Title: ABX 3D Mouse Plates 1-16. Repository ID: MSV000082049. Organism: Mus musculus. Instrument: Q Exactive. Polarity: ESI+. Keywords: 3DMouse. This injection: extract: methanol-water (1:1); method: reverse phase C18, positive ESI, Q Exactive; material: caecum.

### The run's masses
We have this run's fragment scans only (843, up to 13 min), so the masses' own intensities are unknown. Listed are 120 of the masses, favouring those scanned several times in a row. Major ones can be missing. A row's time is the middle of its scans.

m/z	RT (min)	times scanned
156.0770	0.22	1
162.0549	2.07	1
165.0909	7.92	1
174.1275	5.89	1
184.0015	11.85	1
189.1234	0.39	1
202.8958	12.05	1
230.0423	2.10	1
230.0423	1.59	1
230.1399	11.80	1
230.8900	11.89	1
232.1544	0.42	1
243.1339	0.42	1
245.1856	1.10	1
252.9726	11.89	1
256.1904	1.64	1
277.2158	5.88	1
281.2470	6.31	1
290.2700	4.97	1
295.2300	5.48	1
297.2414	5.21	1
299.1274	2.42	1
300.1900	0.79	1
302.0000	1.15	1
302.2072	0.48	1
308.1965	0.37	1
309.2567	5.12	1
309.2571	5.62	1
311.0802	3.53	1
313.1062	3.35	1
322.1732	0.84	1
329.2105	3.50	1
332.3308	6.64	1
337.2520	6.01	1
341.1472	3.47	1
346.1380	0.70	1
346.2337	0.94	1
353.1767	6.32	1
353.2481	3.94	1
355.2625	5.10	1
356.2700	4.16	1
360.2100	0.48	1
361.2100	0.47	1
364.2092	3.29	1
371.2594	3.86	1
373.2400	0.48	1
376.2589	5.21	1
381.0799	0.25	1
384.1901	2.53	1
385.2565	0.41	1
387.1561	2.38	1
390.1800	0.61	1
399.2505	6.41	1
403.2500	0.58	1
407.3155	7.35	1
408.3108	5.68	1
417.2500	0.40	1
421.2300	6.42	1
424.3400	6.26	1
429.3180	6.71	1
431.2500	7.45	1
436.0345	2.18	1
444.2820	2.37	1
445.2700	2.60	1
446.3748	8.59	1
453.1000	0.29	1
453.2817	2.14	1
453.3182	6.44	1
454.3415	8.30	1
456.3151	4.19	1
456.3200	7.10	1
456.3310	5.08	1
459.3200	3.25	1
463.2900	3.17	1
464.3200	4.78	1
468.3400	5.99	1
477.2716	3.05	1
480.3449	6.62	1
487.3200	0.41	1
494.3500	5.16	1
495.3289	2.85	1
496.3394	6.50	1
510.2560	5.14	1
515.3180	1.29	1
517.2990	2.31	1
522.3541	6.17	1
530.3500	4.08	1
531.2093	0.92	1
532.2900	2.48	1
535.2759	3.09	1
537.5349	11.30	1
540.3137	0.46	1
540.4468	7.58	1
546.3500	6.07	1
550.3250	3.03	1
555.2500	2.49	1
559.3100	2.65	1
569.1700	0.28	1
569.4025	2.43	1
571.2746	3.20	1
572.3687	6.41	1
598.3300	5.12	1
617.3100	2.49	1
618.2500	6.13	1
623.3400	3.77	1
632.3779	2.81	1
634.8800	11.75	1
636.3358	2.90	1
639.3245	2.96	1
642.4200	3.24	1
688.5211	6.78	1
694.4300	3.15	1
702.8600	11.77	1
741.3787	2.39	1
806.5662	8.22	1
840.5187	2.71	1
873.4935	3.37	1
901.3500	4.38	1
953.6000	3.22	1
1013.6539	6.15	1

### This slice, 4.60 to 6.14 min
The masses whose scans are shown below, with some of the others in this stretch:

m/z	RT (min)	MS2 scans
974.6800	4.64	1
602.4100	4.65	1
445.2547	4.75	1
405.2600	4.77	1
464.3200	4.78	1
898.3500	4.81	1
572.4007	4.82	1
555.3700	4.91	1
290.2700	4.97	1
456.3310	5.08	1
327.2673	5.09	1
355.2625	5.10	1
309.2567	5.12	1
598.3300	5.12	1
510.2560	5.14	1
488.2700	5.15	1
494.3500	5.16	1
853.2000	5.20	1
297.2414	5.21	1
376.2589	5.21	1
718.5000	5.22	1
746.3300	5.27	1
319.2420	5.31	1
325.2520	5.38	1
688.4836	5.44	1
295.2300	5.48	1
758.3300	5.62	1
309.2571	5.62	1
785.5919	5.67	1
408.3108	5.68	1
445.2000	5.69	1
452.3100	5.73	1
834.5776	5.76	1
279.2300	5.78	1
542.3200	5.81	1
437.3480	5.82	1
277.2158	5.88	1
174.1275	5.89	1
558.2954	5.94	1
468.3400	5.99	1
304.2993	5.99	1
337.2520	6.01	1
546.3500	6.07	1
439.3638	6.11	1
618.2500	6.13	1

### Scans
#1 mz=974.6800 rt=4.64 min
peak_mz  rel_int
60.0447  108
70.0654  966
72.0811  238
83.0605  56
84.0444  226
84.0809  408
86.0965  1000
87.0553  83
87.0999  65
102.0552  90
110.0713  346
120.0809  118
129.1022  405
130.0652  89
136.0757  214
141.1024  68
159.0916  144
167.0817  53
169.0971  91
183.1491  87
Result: By mass alone: 167.0817 C8H11N2O2+, 159.0916 C10H11N2+, 141.1024 C7H13N2O+, 136.0757 C8H10NO+, 130.0652 C9H8N+, 120.0809 C8H10N+, 110.0713 C5H8N3+, 102.0552 C4H8NO2+, 87.0553 C3H7N2O+, 86.0965 C5H12N+, 84.0809 C5H10N+, 84.0444 C4H6NO+, 83.0605 C4H7N2+, 72.0811 C4H10N+, 70.0654 C4H8N+, 60.0447 C2H6NO+.

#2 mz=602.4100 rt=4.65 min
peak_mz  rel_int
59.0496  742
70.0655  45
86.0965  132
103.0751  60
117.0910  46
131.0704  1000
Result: By mass alone: 131.0704 C6H11O3+, 86.0965 C5H12N+, 59.0496 C3H7O+.

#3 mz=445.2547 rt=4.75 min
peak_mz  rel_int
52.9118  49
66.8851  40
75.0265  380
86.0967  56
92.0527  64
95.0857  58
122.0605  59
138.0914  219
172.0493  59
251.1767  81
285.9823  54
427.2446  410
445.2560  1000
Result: Losses from the precursor: H2O to 427.2446. By mass alone: 138.0914 C8H12NO+, 122.0605 C7H8NO+, 95.0857 C7H11+, 86.0967 C5H12N+. Formula candidates: C22H41N2O3S2+ 0.09.

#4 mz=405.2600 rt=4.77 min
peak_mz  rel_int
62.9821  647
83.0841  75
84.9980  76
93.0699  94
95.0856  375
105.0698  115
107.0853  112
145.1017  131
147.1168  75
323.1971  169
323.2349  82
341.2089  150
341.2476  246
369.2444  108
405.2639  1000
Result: Ion formula probably C22H38NaO5+. This ion alone may not settle the call.
Annotated peaks: 93.0699: C7H9+; 95.0856: C7H11+; 105.0698: C8H9+; 107.0853: C8H11+; 145.1017: C11H13+; 147.1168: C11H15+; 405.2639: C22H38NaO5+ precursor

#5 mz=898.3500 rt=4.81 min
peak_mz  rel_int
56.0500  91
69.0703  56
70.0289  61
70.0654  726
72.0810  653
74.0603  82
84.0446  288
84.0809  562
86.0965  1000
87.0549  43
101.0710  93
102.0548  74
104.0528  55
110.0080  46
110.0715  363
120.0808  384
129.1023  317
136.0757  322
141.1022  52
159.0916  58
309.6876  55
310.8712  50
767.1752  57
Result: By mass alone: 159.0916 C10H11N2+, 141.1022 C7H13N2O+, 129.1023 C6H13N2O+, 120.0808 C8H10N+, 102.0548 C4H8NO2+, 101.0710 C4H9N2O+, 86.0965 C5H12N+, 84.0809 C5H10N+, 84.0446 C4H6NO+, 74.0603 C3H8NO+, 72.0810 C4H10N+, 70.0654 C4H8N+, 70.0289 C3H4NO+, 69.0703 C5H9+, 56.0500 C3H6N+.

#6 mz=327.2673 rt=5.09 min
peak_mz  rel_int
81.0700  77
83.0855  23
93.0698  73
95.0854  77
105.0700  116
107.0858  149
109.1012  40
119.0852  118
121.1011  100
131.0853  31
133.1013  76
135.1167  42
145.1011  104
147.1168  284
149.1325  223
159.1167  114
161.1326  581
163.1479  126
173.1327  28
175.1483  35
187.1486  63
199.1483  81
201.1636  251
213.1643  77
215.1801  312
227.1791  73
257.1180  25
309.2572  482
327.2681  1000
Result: Ion formula C23H35O+; adduct and structure open. Class: Steroids and steroid derivatives.
Structure candidates for C23H34O [M+H]+, most likely first: C=C1C=CCC23CCC4C(CCC5CC(O)CCC54C)C2CCC13: 7%; C#CC(C)C1CCC2C3CC=C4CC(O)CCC4(C)C3CCC12C: 6%; CC1CC(O)CC2CCC3=C4CCC5CCCCC5C4=CCC3C12: 3%; none of these: 84%
Annotated peaks: 81.0700: C6H9+; 83.0855: C6H11+; 93.0698: C7H9+; 95.0854: C7H11+; 105.0700: C8H9+; 107.0858: C8H11+; 109.1012: C8H13+; 119.0852: C9H11+; 121.1011: C9H13+; 131.0853: C10H11+; 133.1013: C10H13+; 135.1167: C10H15+; 145.1011: C11H13+; 147.1168: C11H15+; 149.1325: C11H17+; 159.1167: C12H15+; 161.1326: C12H17+; 163.1479: C12H19+; 173.1327: C13H17+; 175.1483: C13H19+; 187.1486: C14H19+; 199.1483: C15H19+; 201.1636: C15H21+; 213.1643: C16H21+; 215.1801: C16H23+; 227.1791: C17H23+; 309.2572: C23H33+ (H2O lost); 327.2681: C23H35O+ precursor

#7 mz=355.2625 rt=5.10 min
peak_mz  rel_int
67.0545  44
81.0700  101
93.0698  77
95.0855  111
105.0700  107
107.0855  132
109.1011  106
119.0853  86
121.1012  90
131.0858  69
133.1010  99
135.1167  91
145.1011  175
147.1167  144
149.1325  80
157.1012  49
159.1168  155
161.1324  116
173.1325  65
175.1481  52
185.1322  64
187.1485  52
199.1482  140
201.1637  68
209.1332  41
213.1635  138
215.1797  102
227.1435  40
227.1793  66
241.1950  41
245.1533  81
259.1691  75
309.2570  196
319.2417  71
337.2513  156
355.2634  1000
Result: 12-Ketolithocholic acid, C24H38O4, [M+H-2H2O]+, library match (level 2). SMILES CC(CCC(=O)O)C1CCC2C3CCC4CC(O)CCC4(C)C3CC(=O)C12C Could also be CC(C=CC(=O)O)C1CCC2C3CCC4CC(O)CCC4(C)C3CC(O)C12C. (Steroids and steroid derivatives).
Annotated peaks: 95.0855: C7H11+; 105.0700: C8H9+; 107.0855: C8H11+; 109.1011: C8H13+; 119.0853: C9H11+; 121.1012: C9H13+; 131.0858: C10H11+; 133.1010: C10H13+; 135.1167: C10H15+; 145.1011: C11H13+; 147.1167: C11H15+; 149.1325: C11H17+; 157.1012: C12H13+; 159.1168: C12H15+; 161.1324: C12H17+; 173.1325: C13H17+; 175.1481: C13H19+; 185.1322: C14H17+; 187.1485: C14H19+; 199.1482: C15H19+; 201.1637: C15H21+; 209.1332: C16H17+; 213.1635: C16H21+; 215.1797: C16H23+; 227.1435: C16H19O+; 227.1793: C17H23+; 245.1533: C16H21O2+; 259.1691: C17H23O2+ (C7H12 lost); 309.2570: C23H33+ (CH2O2 lost); 319.2417: C24H31+ (2 H2O lost); 337.2513: C24H33O+ (H2O lost); 355.2634: C24H35O2+ precursor

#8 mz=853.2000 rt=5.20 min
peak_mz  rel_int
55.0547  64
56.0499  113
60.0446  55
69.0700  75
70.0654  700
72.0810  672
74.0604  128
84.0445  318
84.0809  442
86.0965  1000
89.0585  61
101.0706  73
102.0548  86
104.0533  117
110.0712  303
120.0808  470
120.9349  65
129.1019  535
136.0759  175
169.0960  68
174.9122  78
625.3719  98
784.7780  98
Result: By mass alone: 136.0759 C8H10NO+, 120.0808 C8H10N+, 110.0712 C5H8N3+, 102.0548 C4H8NO2+, 101.0706 C4H9N2O+, 86.0965 C5H12N+, 84.0809 C5H10N+, 84.0445 C4H6NO+, 74.0604 C3H8NO+, 72.0810 C4H10N+, 70.0654 C4H8N+, 69.0700 C5H9+, 60.0446 C2H6NO+, 56.0499 C3H6N+, 55.0547 C4H7+.

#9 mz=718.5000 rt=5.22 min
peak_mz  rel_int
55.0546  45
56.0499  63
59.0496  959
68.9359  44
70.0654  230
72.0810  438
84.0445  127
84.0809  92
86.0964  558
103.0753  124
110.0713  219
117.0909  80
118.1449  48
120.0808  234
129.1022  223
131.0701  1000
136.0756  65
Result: By mass alone: 120.0808 C8H10N+, 110.0713 C5H8N3+, 86.0964 C5H12N+, 84.0809 C5H10N+, 84.0445 C4H6NO+, 72.0810 C4H10N+, 70.0654 C4H8N+, 59.0496 C3H7O+, 56.0499 C3H6N+.

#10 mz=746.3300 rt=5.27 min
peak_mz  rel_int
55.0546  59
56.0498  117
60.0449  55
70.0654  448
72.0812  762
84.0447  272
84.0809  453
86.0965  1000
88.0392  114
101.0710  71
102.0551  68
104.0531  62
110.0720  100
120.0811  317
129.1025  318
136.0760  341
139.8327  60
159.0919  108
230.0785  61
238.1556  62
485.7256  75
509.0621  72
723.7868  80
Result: By mass alone: 159.0919 C10H11N2+, 136.0760 C8H10NO+, 129.1025 C6H13N2O+, 120.0811 C8H10N+, 102.0551 C4H8NO2+, 101.0710 C4H9N2O+, 88.0392 C3H6NO2+, 86.0965 C5H12N+, 84.0809 C5H10N+, 84.0447 C4H6NO+, 72.0812 C4H10N+, 70.0654 C4H8N+, 60.0449 C2H6NO+, 56.0498 C3H6N+, 55.0546 C4H7+. Formula candidates: C41H52N3O6S2+ 0.16.

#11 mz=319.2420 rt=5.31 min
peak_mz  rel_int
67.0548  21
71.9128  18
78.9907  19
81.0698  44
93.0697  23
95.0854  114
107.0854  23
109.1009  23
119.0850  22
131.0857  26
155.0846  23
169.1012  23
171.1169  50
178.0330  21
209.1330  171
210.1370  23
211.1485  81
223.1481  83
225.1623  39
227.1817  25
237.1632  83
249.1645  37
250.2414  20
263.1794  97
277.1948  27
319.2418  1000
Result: Ion formula C24H31+; adduct and structure open.
Annotated peaks: 67.0548: C5H7+; 81.0698: C6H9+; 93.0697: C7H9+; 95.0854: C7H11+; 107.0854: C8H11+; 109.1009: C8H13+; 119.0850: C9H11+; 131.0857: C10H11+; 155.0846: C12H11+; 169.1012: C13H13+; 171.1169: C13H15+; 209.1330: C16H17+; 211.1485: C16H19+; 223.1481: C17H19+ (C7H12 lost); 237.1632: C18H21+ (C6H10 lost); 249.1645: C19H21+ (C5H10 lost); 263.1794: C20H23+ (C4H8 lost); 277.1948: C21H25+ (C3H6 lost); 319.2418: C24H31+ precursor

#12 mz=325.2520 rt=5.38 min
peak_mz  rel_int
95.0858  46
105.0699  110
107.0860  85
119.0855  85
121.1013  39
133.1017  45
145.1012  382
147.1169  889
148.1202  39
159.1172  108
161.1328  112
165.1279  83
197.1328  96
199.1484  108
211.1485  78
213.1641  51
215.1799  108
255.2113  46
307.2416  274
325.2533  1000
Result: Ion formula C23H33O+; adduct and structure open.
Annotated peaks: 95.0858: C7H11+; 105.0699: C8H9+; 107.0860: C8H11+; 119.0855: C9H11+; 121.1013: C9H13+; 133.1017: C10H13+; 145.1012: C11H13+; 147.1169: C11H15+; 159.1172: C12H15+; 161.1328: C12H17+; 165.1279: C11H17O+; 197.1328: C15H17+; 199.1484: C15H19+; 211.1485: C16H19+; 213.1641: C16H21+; 215.1799: C16H23+; 255.2113: C19H27+ (C4H6O lost); 307.2416: C23H31+ (H2O lost); 325.2533: C23H33O+ precursor

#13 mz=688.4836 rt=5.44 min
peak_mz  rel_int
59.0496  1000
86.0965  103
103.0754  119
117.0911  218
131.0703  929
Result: Ion C33H70NO13+, likely [M+NH4]+ of C33H66O13; structure open. Class: Organooxygen compounds.
Structure candidates for C33H66O13 [M+NH4]+, most likely first: CC(O)COC(C)COC(C)COC(C)COC(C)COC(C)COC(C)COC(C)COC(C)COC(C)COC(C)C(=O)O (in silico): 10%; CC(O)COC(C)COC(C)COC(C)COC(C)COC(C)COC(C)COC(C)COC(C)COC(C)COCCC(=O)O: 8%; none of these: 82%
Annotated peaks: 59.0496: C3H7O+; 103.0754: C5H11O2+; 117.0911: C6H13O2+; 131.0703: C6H11O3+

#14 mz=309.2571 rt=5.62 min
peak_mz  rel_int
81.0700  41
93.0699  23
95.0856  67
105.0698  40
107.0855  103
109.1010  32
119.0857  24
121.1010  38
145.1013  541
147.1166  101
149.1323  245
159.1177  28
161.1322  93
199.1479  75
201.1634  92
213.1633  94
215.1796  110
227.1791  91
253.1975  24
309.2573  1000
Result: Ion formula C23H33+; adduct and structure open. Possibly formed in the source.
Annotated peaks: 81.0700: C6H9+; 93.0699: C7H9+; 95.0856: C7H11+; 105.0698: C8H9+; 107.0855: C8H11+; 109.1010: C8H13+; 119.0857: C9H11+; 121.1010: C9H13+; 145.1013: C11H13+; 147.1166: C11H15+; 149.1323: C11H17+; 159.1177: C12H15+; 161.1322: C12H17+; 199.1479: C15H19+; 201.1634: C15H21+; 213.1633: C16H21+ (C7H12 lost); 215.1796: C16H23+ (C7H10 lost); 227.1791: C17H23+ (C6H10 lost); 309.2573: C23H33+ precursor

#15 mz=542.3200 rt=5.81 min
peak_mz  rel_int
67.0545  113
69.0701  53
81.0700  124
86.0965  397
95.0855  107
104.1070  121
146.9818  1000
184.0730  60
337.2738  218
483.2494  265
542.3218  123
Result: Ion C26H50NNaO7P+, likely [M+Na]+ of C26H50NO7P; structure open. Class: Glycerophospholipids.
Annotated peaks: 67.0545: C5H7+; 69.0701: C5H9+; 81.0700: C6H9+; 86.0965: C5H12N+; 95.0855: C7H11+; 104.1070: C5H14NO+; 146.9818: C2H5NaO4P+; 337.2738: C21H37O3+; 483.2494: C23H41NaO7P+ (C3H9N lost); 542.3218: C26H50NNaO7P+ precursor

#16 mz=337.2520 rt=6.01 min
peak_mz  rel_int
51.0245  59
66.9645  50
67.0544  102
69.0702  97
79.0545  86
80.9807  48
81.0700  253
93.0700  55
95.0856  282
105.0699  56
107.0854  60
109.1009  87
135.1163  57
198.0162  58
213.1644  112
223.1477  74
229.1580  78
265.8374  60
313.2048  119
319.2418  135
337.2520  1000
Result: Ion formula C17H38O4P+; adduct and structure open. Possibly formed in the source.
Annotated peaks: 67.0544: C5H7+; 69.0702: C5H9+; 79.0545: C6H7+; 81.0700: C6H9+; 93.0700: C7H9+; 95.0856: C7H11+; 105.0699: C8H9+; 107.0854: C8H11+; 109.1009: C8H13+; 135.1163: C10H15+; 337.2520: C17H38O4P+ precursor

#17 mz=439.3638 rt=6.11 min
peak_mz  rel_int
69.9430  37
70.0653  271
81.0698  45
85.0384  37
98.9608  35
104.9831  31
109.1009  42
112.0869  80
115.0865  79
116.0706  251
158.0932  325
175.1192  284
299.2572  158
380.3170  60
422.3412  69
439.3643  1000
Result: Ion C24H47N4O3+, likely [M+H]+ of C24H46N4O3; structure open. Class: Carboxylic acids and derivatives.
Annotated peaks: 70.0653: C4H8N+; 81.0698: C6H9+; 109.1009: C8H13+; 112.0869: C5H10N3+; 115.0865: C5H11N2O+; 116.0706: C5H10NO2+; 158.0932: C6H12N3O2+; 175.1192: C6H15N4O2+; 299.2572: C18H35O3+; 380.3170: C23H42NO3+ (CH5N3 lost); 439.3643: C24H47N4O3+ precursor

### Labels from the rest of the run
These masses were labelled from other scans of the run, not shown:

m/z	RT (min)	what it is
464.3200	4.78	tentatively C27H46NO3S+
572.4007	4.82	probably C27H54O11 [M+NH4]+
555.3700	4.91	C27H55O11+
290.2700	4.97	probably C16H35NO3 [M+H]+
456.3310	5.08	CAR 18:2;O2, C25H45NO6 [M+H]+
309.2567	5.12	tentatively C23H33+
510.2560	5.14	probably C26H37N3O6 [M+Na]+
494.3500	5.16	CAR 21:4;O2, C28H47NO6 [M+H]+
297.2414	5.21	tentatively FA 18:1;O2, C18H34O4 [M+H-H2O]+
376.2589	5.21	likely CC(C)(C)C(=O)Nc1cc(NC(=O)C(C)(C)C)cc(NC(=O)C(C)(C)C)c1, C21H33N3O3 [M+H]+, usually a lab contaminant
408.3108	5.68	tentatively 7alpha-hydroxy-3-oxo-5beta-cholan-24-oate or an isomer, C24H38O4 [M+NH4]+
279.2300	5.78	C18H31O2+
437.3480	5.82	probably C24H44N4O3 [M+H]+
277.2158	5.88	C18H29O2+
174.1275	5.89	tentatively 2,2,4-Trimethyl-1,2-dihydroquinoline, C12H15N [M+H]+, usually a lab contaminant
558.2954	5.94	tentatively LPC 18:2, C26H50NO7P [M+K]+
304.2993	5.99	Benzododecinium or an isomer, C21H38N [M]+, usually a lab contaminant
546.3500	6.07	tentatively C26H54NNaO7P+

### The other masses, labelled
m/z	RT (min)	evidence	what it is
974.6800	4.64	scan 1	not assigned
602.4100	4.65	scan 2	not assigned
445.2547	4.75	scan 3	not assigned
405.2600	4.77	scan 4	tentatively C22H38NaO5+
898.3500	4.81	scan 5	not assigned
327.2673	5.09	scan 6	C23H35O+
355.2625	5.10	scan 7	putatively 12-Ketolithocholic acid or an isomer, C24H38O4 [M+H-2H2O]+
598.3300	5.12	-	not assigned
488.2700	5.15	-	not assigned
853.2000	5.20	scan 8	not assigned
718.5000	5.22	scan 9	not assigned
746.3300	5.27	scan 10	not assigned
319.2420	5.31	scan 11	C24H31+
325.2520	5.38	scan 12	C23H33O+
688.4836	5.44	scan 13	probably C33H66O13 [M+NH4]+
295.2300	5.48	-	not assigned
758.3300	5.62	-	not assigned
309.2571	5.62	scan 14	probably C23H33+
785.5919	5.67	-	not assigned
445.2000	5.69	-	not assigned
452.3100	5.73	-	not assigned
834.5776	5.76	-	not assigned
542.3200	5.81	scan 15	probably C26H50NO7P [M+Na]+
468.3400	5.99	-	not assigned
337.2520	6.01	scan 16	probably C17H38O4P+
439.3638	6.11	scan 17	probably C24H46N4O3 [M+H]+
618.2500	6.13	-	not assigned